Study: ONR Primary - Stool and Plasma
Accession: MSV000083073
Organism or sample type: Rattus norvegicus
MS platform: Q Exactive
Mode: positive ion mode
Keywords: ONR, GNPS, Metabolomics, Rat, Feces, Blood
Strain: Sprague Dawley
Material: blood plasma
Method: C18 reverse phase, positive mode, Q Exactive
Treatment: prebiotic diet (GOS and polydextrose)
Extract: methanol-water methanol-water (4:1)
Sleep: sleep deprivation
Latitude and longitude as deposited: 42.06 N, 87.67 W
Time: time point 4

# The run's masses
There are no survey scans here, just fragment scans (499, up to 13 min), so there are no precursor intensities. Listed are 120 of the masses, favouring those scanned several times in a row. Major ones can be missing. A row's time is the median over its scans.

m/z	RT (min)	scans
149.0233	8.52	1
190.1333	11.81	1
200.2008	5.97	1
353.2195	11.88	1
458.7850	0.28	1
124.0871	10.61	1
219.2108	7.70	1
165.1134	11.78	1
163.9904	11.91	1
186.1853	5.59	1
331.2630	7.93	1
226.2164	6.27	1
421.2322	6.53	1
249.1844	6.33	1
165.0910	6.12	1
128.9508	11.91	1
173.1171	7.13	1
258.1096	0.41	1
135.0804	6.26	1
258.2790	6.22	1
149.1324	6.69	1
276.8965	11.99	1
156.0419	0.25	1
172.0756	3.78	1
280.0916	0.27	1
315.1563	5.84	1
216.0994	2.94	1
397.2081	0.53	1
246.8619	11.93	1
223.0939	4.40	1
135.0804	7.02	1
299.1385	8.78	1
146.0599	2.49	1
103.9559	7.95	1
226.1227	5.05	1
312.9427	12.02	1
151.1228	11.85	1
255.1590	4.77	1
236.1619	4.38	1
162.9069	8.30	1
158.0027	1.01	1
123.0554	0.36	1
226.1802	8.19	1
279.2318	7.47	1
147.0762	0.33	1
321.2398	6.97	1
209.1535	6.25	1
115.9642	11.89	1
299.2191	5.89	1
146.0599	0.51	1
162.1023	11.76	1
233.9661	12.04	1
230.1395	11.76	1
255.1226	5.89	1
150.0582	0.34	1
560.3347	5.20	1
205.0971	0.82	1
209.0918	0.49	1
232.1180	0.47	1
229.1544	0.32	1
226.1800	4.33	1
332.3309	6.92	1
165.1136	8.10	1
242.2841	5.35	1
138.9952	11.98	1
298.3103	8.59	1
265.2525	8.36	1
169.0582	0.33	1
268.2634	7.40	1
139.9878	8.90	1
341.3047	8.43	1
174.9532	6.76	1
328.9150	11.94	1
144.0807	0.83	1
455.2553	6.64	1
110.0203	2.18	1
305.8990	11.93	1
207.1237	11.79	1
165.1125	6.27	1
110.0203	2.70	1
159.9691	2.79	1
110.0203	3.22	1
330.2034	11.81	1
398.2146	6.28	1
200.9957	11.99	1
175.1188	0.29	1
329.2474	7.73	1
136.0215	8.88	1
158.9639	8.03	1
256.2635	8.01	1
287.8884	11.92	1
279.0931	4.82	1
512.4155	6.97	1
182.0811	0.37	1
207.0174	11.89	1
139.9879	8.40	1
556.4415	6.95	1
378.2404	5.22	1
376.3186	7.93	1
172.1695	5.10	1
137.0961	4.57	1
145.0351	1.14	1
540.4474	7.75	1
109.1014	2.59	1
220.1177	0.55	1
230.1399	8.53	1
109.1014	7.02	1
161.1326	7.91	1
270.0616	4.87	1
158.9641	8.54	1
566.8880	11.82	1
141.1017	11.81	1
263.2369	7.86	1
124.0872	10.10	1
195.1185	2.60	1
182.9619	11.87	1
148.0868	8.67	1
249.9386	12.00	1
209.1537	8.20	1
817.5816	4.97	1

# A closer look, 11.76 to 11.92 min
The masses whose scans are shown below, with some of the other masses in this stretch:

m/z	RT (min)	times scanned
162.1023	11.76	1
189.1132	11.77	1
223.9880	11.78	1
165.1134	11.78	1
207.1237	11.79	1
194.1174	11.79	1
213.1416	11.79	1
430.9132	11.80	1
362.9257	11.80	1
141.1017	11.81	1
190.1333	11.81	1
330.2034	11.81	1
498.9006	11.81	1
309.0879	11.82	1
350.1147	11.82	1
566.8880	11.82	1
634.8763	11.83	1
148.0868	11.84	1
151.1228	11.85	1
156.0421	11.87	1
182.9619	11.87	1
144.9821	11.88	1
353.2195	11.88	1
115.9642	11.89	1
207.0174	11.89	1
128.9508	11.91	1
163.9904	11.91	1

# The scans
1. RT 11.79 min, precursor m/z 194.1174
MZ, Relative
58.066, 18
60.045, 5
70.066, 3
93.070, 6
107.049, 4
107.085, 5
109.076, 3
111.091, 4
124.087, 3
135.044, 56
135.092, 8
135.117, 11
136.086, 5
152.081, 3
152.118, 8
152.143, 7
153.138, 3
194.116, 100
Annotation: Neutral losses: C3H9N to 135.044. Low-mass fragments fit 152.118 C8H14N3+, 135.117 C10H15+, 135.092 C8H11N2+, 107.085 C8H11+, 107.049 C7H7O+, 93.070 C7H9+, 70.066 C4H8N+, 60.045 C2H6NO+.

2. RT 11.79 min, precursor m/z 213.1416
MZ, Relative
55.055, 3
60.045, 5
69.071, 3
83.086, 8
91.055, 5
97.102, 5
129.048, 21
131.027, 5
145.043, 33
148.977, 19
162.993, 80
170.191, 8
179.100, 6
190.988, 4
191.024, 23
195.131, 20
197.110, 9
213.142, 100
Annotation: Neutral losses: H2O to 195.131. Low-mass fragments fit 97.102 C7H13+, 83.086 C6H11+.

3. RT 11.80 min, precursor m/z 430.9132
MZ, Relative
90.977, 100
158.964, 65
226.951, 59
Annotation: Reads as salt cluster ion. Confidence 0.84.

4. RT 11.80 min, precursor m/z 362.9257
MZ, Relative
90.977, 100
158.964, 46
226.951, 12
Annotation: Reads as salt cluster ion. Confidence 0.94.

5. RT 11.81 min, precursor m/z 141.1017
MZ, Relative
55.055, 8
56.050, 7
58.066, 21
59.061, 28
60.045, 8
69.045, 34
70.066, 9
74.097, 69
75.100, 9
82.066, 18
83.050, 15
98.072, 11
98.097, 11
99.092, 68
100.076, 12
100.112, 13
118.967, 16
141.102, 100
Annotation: Ion C7H13N2O+, likely [M+H]+ of C7H12N2O; structure open. Confidence 0.88.
Peak formulas, by exact mass:
  55.055 C4H7+
  56.050 C3H6N+
  58.066 C3H8N+
  59.061 C2H7N2+
  60.045 C2H6NO+
  69.045 C3H5N2+
  70.066 C4H8N+
  74.097 C4H12N+
  82.066 C5H8N+
  83.050 C5H7O+
  98.097 C6H12N+
  99.092 C5H11N2+
  100.076 C5H10NO+
  141.102 precursor

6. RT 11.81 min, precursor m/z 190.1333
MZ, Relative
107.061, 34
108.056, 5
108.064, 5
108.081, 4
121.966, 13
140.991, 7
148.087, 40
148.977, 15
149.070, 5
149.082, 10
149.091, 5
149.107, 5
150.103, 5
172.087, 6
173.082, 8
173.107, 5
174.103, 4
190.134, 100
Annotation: Ion formula probably C11H16N3+. Confidence 0.53.
Peak formulas, by exact mass:
  107.061 C6H7N2+
  108.056 C5H6N3+
  108.081 C7H10N+
  148.087 C8H10N3+
  149.107 C9H13N2+
  150.103 C8H12N3+
  173.107 C11H13N2+
  174.103 C10H12N3+
  190.134 precursor

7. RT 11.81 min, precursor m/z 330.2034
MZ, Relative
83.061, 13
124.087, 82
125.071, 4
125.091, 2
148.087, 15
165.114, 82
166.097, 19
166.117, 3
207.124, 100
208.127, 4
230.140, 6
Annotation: Ion formula probably C16H24N7O+. This ion alone may not settle the call. Confidence 0.68.
Peak formulas, by exact mass:
  83.061 C4H7N2+
  124.087 C6H10N3+
  148.087 C8H10N3+
  165.114 C8H13N4+
  166.097 C8H12N3O+
  207.124 C10H15N4O+
  230.140 C12H16N5+

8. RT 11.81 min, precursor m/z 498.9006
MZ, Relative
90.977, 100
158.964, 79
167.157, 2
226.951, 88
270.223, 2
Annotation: Reads as salt cluster ion. Confidence 0.96.

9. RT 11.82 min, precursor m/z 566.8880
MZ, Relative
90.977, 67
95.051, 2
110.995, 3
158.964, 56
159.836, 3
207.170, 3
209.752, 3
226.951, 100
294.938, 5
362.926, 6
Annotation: Reads as salt cluster ion. Confidence 0.80.

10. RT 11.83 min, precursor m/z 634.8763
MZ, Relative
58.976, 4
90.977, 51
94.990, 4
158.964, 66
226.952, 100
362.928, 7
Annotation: Reads as salt cluster ion. Confidence 0.80.

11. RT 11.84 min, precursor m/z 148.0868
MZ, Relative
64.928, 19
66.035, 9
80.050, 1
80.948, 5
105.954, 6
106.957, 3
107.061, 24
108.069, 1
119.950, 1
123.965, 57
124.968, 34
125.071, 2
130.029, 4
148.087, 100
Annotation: Ion formula probably C8H10N3+.

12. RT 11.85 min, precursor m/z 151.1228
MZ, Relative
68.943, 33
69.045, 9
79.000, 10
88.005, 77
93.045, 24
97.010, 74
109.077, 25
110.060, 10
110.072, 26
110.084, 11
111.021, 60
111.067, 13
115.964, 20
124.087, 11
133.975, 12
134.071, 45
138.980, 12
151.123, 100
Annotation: Ion formula probably C9H15N2+. The call may need more than this one scan. Some main peaks are unassigned, so the spectrum may be mixed.

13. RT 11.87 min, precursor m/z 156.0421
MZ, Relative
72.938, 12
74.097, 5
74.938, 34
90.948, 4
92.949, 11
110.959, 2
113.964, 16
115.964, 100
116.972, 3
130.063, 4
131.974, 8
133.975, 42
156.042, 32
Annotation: Reads as inorganic or metal-containing ion. Confidence 0.80.

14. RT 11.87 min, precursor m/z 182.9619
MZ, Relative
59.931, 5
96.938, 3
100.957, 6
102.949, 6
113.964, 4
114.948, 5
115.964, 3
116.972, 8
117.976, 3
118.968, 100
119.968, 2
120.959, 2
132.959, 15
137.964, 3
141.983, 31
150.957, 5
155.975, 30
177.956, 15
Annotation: Reads as inorganic or metal-containing ion. Confidence 0.80.

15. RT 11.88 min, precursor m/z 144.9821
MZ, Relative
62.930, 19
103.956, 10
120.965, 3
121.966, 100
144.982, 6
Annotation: Reads as inorganic or metal-containing ion. Confidence 0.80.

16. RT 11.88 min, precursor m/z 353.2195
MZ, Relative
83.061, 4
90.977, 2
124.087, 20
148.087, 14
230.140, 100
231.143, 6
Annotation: Ion formula probably C18H25N8+. This ion alone may not settle the call. Confidence 0.75.
Peak formulas, by exact mass:
  83.061 C4H7N2+
  124.087 C6H10N3+
  148.087 C8H10N3+
  230.140 C12H16N5+

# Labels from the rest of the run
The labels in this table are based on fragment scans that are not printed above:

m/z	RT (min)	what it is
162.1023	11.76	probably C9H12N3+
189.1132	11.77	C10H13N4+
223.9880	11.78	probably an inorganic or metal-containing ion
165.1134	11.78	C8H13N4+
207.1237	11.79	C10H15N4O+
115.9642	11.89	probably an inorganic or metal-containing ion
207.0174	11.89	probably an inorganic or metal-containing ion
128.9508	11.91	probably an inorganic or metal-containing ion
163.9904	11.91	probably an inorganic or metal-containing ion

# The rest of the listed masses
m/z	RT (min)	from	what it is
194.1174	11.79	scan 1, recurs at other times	unknown (perhaps background, or a peak's tail)
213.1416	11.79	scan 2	unknown
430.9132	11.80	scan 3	probably a salt cluster ion
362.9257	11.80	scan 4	probably a salt cluster ion
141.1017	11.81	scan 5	probably C7H12N2O [M+H]+
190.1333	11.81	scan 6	tentatively C11H16N3+
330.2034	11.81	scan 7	tentatively C16H24N7O+
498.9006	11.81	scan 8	probably a salt cluster ion
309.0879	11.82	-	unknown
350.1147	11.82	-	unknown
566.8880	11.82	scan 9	probably a salt cluster ion
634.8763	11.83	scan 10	probably a salt cluster ion
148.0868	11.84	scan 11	tentatively C8H10N3+
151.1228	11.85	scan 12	tentatively C9H15N2+ (the spectrum may be mixed)
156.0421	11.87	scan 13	probably an inorganic or metal-containing ion
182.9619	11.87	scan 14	probably an inorganic or metal-containing ion
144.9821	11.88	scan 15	probably an inorganic or metal-containing ion
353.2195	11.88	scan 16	tentatively C18H25N8+